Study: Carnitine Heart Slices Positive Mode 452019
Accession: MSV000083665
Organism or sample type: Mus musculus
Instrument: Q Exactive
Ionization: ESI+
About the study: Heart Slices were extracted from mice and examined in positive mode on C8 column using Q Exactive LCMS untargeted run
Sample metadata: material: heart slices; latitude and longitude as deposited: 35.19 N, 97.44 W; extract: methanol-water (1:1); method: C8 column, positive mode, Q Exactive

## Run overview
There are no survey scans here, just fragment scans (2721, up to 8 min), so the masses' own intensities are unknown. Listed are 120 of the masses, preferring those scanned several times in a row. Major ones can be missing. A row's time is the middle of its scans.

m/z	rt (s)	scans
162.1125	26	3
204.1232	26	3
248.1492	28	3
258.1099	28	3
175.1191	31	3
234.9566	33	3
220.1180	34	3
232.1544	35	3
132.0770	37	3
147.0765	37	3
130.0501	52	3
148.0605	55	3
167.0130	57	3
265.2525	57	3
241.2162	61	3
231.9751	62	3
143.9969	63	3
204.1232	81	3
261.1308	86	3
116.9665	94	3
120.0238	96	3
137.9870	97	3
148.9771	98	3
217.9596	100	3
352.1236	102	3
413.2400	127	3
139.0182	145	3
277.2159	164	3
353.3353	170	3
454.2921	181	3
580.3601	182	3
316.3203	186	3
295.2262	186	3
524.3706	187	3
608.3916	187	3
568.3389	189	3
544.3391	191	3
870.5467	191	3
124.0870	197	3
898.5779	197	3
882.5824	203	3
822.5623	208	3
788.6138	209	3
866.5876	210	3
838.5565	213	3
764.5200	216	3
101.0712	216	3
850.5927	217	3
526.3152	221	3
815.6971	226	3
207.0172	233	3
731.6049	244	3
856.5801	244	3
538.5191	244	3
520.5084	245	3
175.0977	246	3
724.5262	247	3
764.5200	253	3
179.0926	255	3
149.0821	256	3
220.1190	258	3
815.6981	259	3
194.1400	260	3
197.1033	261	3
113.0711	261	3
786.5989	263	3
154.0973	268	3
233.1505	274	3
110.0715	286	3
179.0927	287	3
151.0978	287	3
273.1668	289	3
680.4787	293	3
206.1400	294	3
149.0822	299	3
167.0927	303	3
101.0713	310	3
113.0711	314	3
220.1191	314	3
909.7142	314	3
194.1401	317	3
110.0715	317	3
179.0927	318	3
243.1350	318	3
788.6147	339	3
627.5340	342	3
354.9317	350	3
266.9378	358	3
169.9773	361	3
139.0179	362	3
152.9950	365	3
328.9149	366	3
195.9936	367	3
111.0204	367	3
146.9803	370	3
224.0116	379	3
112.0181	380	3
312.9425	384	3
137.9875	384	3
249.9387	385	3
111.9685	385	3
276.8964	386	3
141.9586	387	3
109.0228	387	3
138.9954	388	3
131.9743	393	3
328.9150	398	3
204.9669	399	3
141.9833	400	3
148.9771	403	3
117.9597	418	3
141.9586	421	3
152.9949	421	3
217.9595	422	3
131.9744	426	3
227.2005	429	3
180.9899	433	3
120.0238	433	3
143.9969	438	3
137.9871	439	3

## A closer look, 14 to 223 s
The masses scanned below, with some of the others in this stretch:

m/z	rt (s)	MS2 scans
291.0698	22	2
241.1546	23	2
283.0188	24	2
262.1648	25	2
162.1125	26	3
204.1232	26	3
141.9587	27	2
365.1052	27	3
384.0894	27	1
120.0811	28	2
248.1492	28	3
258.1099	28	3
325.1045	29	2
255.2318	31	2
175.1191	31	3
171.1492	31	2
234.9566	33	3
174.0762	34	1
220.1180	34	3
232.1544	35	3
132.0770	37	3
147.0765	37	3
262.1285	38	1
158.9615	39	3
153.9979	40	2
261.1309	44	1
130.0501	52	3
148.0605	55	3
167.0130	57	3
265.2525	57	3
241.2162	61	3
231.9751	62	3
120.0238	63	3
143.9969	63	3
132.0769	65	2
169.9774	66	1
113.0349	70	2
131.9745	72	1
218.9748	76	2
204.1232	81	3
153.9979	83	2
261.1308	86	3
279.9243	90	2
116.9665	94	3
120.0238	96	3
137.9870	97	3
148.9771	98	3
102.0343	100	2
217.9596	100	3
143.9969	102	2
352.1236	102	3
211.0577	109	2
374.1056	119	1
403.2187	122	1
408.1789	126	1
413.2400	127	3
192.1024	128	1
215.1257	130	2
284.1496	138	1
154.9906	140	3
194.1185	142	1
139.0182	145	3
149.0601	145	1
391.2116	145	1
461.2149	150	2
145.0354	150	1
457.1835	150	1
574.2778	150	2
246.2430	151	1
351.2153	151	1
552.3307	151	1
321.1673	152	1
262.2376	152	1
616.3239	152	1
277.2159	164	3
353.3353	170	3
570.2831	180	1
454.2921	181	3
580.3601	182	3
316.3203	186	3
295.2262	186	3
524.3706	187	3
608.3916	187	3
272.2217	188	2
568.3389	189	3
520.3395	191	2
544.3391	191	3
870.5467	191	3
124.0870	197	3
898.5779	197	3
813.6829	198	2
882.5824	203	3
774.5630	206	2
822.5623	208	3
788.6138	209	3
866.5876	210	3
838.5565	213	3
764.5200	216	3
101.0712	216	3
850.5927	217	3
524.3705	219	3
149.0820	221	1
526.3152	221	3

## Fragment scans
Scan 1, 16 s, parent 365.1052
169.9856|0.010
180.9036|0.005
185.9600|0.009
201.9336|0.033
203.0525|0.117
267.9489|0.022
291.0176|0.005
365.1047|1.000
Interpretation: Ion formula probably C12H22NaO11+. Confidence 0.56.
Assigned peaks: m/z 203.0525 C6H12NaO6+ (loss of C6H10O5); m/z 365.1047 C12H22NaO11+ precursor

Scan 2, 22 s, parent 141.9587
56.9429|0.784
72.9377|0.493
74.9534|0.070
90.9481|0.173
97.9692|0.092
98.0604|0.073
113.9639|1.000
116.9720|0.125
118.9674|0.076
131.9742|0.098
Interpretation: Reads as inorganic or metal-containing ion. Confidence 0.80.

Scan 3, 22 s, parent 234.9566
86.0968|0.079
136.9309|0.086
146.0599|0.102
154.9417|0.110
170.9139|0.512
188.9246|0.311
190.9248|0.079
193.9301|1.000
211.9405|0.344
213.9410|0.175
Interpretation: Reads as inorganic or metal-containing ion. Confidence 0.80.

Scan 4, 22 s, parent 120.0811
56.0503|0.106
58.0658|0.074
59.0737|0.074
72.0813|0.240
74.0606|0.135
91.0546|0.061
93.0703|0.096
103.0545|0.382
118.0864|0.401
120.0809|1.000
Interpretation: Ion formula C8H10N+; adduct and structure open.

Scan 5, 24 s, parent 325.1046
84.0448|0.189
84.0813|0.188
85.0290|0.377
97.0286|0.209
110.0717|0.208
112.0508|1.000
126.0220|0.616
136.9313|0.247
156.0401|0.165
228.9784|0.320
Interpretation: Small ions: 112.0508 C4H6N3O+, 110.0717 C5H8N3+, 85.0290 C4H5O2+, 84.0813 C5H10N+, 84.0448 C4H6NO+. Commonly read as 110.0717 (histidine immonium), 84.0813 (lysine or pipecolate immonium), 84.0448 (glutamate or glutamine fragment), though other structures fit.

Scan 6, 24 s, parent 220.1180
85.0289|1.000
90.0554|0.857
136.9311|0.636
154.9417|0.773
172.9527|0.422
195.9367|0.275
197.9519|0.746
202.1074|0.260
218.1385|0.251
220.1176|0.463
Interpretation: Tentatively pantothenic acid, CC(C)(CO)C(O)C(=O)NCCC(=O)O (C9H17NO5, [M+H]+). Some main peaks are unassigned, so the spectrum may be mixed.

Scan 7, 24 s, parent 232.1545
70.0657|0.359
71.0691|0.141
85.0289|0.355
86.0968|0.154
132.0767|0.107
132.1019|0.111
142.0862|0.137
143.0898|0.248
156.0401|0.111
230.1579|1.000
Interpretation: Ion formula C11H22NO4+; adduct and structure open. This scan alone may not settle the call.

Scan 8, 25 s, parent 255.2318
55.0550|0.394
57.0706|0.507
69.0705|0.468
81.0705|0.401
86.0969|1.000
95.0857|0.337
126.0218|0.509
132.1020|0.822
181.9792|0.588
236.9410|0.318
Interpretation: Small ions: 95.0857 C7H11+, 81.0705 C6H9+, 69.0705 C5H9+, 57.0706 C4H9+, 55.0550 C4H7+.

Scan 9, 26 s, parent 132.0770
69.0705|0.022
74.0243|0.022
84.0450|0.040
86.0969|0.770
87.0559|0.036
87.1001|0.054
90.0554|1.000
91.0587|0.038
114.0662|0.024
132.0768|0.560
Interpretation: [M+H]+ of C4H9N3O2, probably Creatine, CN(CC(=O)O)C(=N)N. Confidence 0.88. Class: Carboxylic acids and derivatives.
Assigned peaks: m/z 90.0554 C3H8NO2+ (loss of CH2N2); m/z 132.0768 C4H10N3O2+ precursor
Structure candidates for C4H9N3O2 [M+H]+, most likely first: Creatine, CN(CC(=O)O)C(=N)N 88%; none of these 12%

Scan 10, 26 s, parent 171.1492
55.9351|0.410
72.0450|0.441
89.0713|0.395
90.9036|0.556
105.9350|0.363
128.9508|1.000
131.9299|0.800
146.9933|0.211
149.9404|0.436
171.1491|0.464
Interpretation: Ion formula probably C9H19N2O+. This ion alone may not settle the call. Some main peaks are unassigned, so the spectrum may be mixed.

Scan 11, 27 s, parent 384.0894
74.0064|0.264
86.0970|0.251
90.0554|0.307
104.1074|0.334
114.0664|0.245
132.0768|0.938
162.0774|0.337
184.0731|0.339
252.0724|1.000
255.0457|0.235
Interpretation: Small ions: 114.0664 C4H8N3O+, 104.1074 C5H14NO+, 90.0554 C3H8NO2+, 86.0970 C5H12N+. Commonly read as 104.1074 (choline), though other structures fit.

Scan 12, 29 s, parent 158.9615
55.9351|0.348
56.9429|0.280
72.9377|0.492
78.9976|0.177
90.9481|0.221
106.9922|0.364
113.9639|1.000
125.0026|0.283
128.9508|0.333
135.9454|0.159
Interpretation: Reads as salt cluster ion. Confidence 0.80.

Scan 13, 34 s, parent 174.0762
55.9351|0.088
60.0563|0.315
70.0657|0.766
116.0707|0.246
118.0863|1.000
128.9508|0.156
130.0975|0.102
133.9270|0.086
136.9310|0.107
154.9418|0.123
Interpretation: Small ions: 118.0863 C5H12NO2+, 116.0707 C5H10NO2+, 70.0657 C4H8N+. Commonly read as 70.0657 (proline immonium), though other structures fit.

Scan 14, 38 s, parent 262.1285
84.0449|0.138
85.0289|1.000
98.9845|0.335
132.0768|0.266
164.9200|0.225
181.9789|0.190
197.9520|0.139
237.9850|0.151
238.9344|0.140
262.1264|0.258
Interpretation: Lipid: CAR 4:1;O2 (C11H19NO6, [M+H]+).
Assigned peaks: m/z 84.0449 C4H6NO+ (loss of C7H14O5); m/z 85.0289 C4H5O2+ (loss of C7H15NO4); m/z 262.1264 C11H20NO6+ precursor

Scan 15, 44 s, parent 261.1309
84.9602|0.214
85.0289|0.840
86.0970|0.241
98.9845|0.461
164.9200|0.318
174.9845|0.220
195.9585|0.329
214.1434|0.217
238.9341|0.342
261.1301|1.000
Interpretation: Small ions: 86.0970 C5H12N+. Commonly read as 86.0970 (leucine or isoleucine immonium), though other structures fit.

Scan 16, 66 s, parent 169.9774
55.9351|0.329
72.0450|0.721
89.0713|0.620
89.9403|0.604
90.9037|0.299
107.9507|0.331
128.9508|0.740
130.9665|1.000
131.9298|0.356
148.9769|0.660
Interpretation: Reads as inorganic or metal-containing ion. Confidence 0.80.

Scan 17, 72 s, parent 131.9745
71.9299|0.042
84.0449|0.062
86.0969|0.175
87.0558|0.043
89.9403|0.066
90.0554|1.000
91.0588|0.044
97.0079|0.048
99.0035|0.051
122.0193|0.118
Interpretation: Unassigned.

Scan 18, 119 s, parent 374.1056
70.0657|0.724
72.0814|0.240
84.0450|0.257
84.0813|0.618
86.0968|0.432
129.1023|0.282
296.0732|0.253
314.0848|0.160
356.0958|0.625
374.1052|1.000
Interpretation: Ion C13H21NNaO10+, likely [M+Na]+ of C13H21NO10; structure open. Confidence 0.93.
Assigned peaks: m/z 70.0657 C4H8N+; m/z 72.0814 C4H10N+; m/z 84.0450 C4H6NO+; m/z 84.0813 C5H10N+; m/z 86.0968 C5H12N+; m/z 314.0848 C11H17NNaO8+ (loss of C2H4O2); m/z 356.0958 C13H19NNaO9+ (loss of H2O); m/z 374.1052 C13H21NNaO10+ precursor
Structure candidates for C13H21NO10 [M+Na]+, most likely first: N-Acetyl-9-O-acetylneuraminic acid, CC(=O)NC1C(O)CC(O)(C(=O)O)OC1C(O)C(O)COC(C)=O 16%; CC(=O)NC1C(OC(C)=O)CC(O)(C(=O)O)OC1C(O)C(O)CO 14%; 7-O-Acetyl-N-acetylneuraminic acid, CC(=O)NC1C(O)CC(O)(C(=O)O)OC1C(OC(C)=O)C(O)CO 7%; CC(=O)NC1C(O)CC(O)(C(=O)O)OC1C(O)C(CO)OC(C)=O 4%; none of these 59%

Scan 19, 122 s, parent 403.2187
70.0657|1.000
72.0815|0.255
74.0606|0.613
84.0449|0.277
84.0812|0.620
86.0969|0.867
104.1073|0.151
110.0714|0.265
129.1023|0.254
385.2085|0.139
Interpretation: Losses from the precursor: H2O to 385.2085. Small ions: 110.0714 C5H8N3+, 104.1073 C5H14NO+, 86.0969 C5H12N+, 84.0812 C5H10N+, 84.0449 C4H6NO+, 74.0606 C3H8NO+, 72.0815 C4H10N+, 70.0657 C4H8N+. Commonly read as 110.0714 (histidine immonium), 104.1073 (choline), 84.0812 (lysine or pipecolate immonium), though other structures fit. Ranked ion formulas (unconfirmed): C17H31N4O7+, score 0.45.

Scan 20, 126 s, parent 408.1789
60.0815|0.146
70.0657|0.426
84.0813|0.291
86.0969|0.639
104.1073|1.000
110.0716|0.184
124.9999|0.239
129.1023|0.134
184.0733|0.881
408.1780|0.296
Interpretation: C17H23FN7O4+ fits the precursor's mass; [M+H]+ of C17H22FN7O4. Structure not assigned.
Assigned peaks: m/z 60.0815 C3H10N+; m/z 70.0657 C4H8N+; m/z 84.0813 C5H10N+; m/z 86.0969 C5H12N+; m/z 104.1073 C5H14NO+; m/z 110.0716 C5H8N3+; m/z 129.1023 C6H13N2O+; m/z 408.1780 C17H23FN7O4+ precursor

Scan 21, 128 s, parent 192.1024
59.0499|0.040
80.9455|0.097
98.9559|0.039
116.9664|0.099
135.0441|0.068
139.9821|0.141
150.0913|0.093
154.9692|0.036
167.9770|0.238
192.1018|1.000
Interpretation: Ion formula probably C11H14NO2+. This ion alone may not settle the call.

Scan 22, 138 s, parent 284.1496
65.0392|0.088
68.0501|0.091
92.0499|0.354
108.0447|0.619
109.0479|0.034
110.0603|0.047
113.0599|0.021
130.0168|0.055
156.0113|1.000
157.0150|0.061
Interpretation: Small ions: 108.0447 C6H6NO+, 92.0499 C6H6N+, 68.0501 C4H6N+, 65.0392 C5H5+.

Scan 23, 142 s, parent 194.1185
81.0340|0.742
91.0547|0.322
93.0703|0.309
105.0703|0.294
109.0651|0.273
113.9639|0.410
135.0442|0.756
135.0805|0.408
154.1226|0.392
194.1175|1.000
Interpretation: Small ions: 109.0651 C7H9O+, 105.0703 C8H9+, 93.0703 C7H9+, 91.0547 C7H7+, 81.0340 C5H5O+. Commonly read as 91.0547 (benzyl or tropylium), though other structures fit.

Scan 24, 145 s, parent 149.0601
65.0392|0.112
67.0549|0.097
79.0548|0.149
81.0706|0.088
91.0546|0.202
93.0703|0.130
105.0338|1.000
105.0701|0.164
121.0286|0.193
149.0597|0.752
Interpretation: Ion formula C9H9O2+; adduct and structure open. Confidence 1.00.
Assigned peaks: m/z 65.0392 C5H5+ (loss of C4H4O2); m/z 67.0549 C5H7+ (loss of C4H2O2); m/z 79.0548 C6H7+ (loss of C3H2O2); m/z 91.0546 C7H7+ (loss of C2H2O2); m/z 93.0703 C7H9+ (loss of C2O2); m/z 105.0338 C7H5O+ (loss of C2H4O); m/z 105.0701 C8H9+ (loss of CO2); m/z 121.0286 C7H5O2+ (loss of C2H4); m/z 149.0597 C9H9O2+ precursor
Structure candidates, most likely first: Ethyl salicylate, CCOC(=O)c1ccccc1O as [M+H-H2O]+ 11%; Vinyl benzoate, C=COC(=O)c1ccccc1 as [M+H]+ 5%; 4-ethoxybenzoic acid, CCOc1ccc(C(=O)O)cc1 as [M+H-H2O]+ 3%; none of these 81%

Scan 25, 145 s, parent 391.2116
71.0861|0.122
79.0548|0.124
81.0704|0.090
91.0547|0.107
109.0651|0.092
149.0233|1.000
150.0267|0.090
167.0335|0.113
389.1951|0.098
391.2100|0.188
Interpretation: Ion formula C22H31O6+; adduct and structure open. Confidence 0.98.
Assigned peaks: m/z 71.0861 C5H11+; m/z 79.0548 C6H7+; m/z 81.0704 C6H9+; m/z 91.0547 C7H7+; m/z 109.0651 C7H9O+; m/z 149.0233 C8H5O3+; m/z 167.0335 C8H7O4+; m/z 391.2100 C22H31O6+ precursor

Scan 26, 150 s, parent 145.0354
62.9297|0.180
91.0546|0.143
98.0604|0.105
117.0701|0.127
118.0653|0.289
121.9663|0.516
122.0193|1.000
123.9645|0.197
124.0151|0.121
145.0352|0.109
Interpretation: Unknown.

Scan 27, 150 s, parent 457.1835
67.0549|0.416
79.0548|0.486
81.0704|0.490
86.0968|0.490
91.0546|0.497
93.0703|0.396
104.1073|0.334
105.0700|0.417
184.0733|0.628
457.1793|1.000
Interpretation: Small ions: 105.0700 C8H9+, 104.1073 C5H14NO+, 93.0703 C7H9+, 91.0546 C7H7+, 86.0968 C5H12N+, 81.0704 C6H9+, 79.0548 C6H7+, 67.0549 C5H7+. Commonly read as 104.1073 (choline), 91.0546 (benzyl or tropylium), though other structures fit.

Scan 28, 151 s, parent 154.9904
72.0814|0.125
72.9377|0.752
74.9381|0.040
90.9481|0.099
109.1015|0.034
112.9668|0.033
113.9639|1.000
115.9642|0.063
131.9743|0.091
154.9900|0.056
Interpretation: Reads as inorganic or metal-containing ion. Confidence 0.80.

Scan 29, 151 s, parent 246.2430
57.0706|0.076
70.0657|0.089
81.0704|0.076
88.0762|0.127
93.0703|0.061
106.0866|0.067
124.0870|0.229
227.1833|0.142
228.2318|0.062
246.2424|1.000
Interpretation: Ion formula probably C14H32NO2+. Confidence 0.65.
Assigned peaks: m/z 57.0706 C4H9+ (loss of C10H23NO2); m/z 81.0704 C6H9+; m/z 93.0703 C7H9+; m/z 228.2318 C14H30NO+ (loss of H2O); m/z 246.2424 C14H32NO2+ precursor

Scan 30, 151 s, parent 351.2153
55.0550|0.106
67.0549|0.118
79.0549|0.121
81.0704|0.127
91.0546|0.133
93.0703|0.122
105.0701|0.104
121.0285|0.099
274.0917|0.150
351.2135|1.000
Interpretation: Small ions: 105.0701 C8H9+, 93.0703 C7H9+, 91.0546 C7H7+, 81.0704 C6H9+, 79.0549 C6H7+, 67.0549 C5H7+, 55.0550 C4H7+. Commonly read as 91.0546 (benzyl or tropylium), though other structures fit.

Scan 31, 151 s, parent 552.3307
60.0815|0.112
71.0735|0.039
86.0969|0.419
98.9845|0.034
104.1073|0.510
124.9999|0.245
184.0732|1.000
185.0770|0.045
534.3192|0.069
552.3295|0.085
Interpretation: A weak lead: LPC 18:2;O2, C26H50NO9P, [M+H]+. Confidence 0.90.
Assigned peaks: m/z 60.0815 C3H10N+; m/z 86.0969 C5H12N+; m/z 104.1073 C5H14NO+; m/z 124.9999 C2H6O4P+; m/z 184.0732 C5H15NO4P+; m/z 534.3192 C26H49NO8P+ (loss of H2O); m/z 552.3295 C26H51NO9P+ precursor

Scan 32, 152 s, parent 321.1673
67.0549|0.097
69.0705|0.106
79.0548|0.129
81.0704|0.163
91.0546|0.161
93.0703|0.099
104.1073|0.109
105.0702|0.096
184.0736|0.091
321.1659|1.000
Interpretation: Small ions: 105.0702 C8H9+, 104.1073 C5H14NO+, 93.0703 C7H9+, 91.0546 C7H7+, 81.0704 C6H9+, 79.0548 C6H7+, 69.0705 C5H9+, 67.0549 C5H7+. Commonly read as 104.1073 (choline), 91.0546 (benzyl or tropylium), though other structures fit.

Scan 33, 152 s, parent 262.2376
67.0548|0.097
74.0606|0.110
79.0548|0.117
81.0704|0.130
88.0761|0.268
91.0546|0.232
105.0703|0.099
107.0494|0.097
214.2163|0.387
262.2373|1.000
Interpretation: [M+H]+ of C14H31NO3; a weak lead is N,N-bis(2-hydroxyethyl)decan-1-amine oxide, CCCCCCCCCC[N+]([O-])(CCO)CCO or something close to it. This scan alone may not settle the call. Confidence 0.58.
Assigned peaks: m/z 67.0548 C5H7+; m/z 74.0606 C3H8NO+ (loss of C11H24O2); m/z 79.0548 C6H7+; m/z 81.0704 C6H9+; m/z 88.0761 C4H10NO+ (loss of C10H22O2); m/z 91.0546 C7H7+; m/z 105.0703 C8H9+; m/z 214.2163 C13H28NO+ (loss of CH4O2); m/z 262.2373 C14H32NO3+ precursor

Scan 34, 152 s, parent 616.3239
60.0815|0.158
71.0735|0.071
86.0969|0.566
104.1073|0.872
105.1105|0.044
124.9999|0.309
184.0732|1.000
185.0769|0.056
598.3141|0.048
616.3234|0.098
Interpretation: A weak lead: LPC 22:6;O3, C30H50NO10P, [M+H]+. Confidence 0.67.
Assigned peaks: m/z 60.0815 C3H10N+; m/z 86.0969 C5H12N+; m/z 104.1073 C5H14NO+; m/z 124.9999 C2H6O4P+; m/z 184.0732 C5H15NO4P+; m/z 598.3141 C30H49NO9P+ (loss of H2O); m/z 616.3234 C30H51NO10P+ precursor

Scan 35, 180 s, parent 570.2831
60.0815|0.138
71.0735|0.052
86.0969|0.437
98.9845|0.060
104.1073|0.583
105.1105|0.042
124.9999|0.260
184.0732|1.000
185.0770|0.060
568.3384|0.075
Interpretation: A weak lead: LPS 22:6, C28H44NO9P, [M+H]+. This scan alone may not settle the call. Confidence 0.57.
Assigned peaks: m/z 60.0815 C3H10N+; m/z 86.0969 C5H12N+; m/z 98.9845 H4O4P+; m/z 104.1073 C5H14NO+; m/z 124.9999 C2H6O4P+; m/z 184.0732 C5H15NO4P+

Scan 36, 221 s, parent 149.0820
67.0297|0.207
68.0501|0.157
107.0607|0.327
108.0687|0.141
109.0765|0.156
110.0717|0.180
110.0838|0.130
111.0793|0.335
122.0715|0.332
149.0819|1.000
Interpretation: Ion formula C7H9N4+; adduct and structure open. Confidence 0.99.
Assigned peaks: m/z 67.0297 C3H3N2+ (loss of C4H6N2); m/z 68.0501 C4H6N+ (loss of C3H3N3); m/z 107.0607 C6H7N2+ (loss of CH2N2); m/z 108.0687 C6H8N2+•; m/z 109.0765 C6H9N2+ (loss of CN2); m/z 110.0717 C5H8N3+ (loss of C2HN); m/z 122.0715 C6H8N3+ (loss of HCN); m/z 149.0819 C7H9N4+ precursor

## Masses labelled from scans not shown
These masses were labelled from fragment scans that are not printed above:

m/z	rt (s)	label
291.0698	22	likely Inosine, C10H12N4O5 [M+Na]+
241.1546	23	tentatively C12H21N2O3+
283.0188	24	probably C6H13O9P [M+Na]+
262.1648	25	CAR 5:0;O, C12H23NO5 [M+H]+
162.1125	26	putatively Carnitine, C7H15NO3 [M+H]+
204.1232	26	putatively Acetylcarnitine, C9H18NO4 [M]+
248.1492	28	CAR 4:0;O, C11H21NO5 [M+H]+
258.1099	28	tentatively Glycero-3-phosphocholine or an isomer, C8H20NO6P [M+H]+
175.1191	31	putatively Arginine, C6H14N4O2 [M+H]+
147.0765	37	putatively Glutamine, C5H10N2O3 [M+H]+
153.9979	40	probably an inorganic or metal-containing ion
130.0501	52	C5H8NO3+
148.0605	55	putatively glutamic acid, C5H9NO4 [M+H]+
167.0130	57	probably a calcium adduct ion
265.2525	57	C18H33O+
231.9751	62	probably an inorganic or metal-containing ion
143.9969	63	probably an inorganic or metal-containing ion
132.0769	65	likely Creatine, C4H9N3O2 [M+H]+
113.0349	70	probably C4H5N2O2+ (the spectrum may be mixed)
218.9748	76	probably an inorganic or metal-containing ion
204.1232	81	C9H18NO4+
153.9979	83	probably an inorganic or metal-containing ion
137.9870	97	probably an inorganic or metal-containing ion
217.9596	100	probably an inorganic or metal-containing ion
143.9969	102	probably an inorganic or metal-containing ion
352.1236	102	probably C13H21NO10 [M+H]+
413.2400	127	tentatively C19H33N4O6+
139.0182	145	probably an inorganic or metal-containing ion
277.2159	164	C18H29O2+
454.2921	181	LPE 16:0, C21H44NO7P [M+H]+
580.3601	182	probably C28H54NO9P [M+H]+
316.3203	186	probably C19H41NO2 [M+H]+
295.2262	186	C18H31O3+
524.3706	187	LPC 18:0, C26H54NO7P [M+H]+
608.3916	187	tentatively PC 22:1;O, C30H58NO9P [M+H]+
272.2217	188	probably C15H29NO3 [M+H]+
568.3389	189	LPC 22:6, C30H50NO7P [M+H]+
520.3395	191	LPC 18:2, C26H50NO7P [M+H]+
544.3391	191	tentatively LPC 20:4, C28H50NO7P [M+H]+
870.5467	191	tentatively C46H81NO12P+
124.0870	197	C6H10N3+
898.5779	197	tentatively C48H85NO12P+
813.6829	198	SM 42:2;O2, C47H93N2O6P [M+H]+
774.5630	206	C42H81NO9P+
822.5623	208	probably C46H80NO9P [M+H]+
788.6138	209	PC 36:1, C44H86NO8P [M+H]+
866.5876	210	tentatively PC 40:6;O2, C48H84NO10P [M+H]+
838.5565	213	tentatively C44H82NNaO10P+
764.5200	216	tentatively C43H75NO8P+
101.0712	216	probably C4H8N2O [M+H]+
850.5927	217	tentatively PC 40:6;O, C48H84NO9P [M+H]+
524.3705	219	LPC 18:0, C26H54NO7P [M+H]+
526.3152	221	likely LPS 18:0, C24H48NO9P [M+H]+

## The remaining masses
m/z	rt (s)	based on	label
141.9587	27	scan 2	probably an inorganic or metal-containing ion
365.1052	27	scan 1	tentatively C12H22NaO11+
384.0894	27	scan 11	unknown
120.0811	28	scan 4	probably C8H10N+
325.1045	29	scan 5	unknown
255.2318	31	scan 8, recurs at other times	unknown (perhaps background, or a peak's tail)
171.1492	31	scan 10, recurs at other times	tentatively C9H19N2O+ (the spectrum may be mixed) (perhaps background, or a peak's tail)
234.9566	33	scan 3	probably an inorganic or metal-containing ion
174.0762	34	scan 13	unknown
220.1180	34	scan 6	tentatively pantothenic acid, C9H17NO5 [M+H]+ (the spectrum may be mixed)
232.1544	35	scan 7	probably C11H22NO4+
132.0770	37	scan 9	likely Creatine, C4H9N3O2 [M+H]+
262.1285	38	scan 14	CAR 4:1;O2, C11H19NO6 [M+H]+
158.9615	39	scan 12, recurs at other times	probably a salt cluster ion (perhaps background, or a peak's tail)
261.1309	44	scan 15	unknown
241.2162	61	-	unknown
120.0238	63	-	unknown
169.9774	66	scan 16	probably an inorganic or metal-containing ion
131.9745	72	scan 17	unknown
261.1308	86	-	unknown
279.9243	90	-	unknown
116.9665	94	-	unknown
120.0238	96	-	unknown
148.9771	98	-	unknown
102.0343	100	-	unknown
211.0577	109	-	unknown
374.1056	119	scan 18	probably C13H21NO10 [M+Na]+
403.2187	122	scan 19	unknown
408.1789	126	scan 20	probably C17H22FN7O4 [M+H]+
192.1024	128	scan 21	tentatively C11H14NO2+
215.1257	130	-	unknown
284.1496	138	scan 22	unknown
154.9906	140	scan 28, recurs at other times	probably an inorganic or metal-containing ion (perhaps background, or a peak's tail)
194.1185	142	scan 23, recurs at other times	unknown (perhaps background, or a peak's tail)
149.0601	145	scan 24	C9H9O2+
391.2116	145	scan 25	C22H31O6+
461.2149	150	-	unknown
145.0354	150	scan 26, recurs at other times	unknown (perhaps background, or a peak's tail)
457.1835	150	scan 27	unknown
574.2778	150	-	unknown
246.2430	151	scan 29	tentatively C14H32NO2+
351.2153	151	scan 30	unknown
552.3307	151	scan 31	tentatively LPC 18:2;O2, C26H50NO9P [M+H]+
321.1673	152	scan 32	unknown
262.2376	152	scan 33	tentatively N,N-bis(2-hydroxyethyl)decan-1-amine oxide or an isomer, C14H31NO3 [M+H]+, usually a lab contaminant
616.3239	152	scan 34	tentatively LPC 22:6;O3, C30H50NO10P [M+H]+
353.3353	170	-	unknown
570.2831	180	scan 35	tentatively LPS 22:6, C28H44NO9P [M+H]+
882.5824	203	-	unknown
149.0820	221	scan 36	C7H9N4+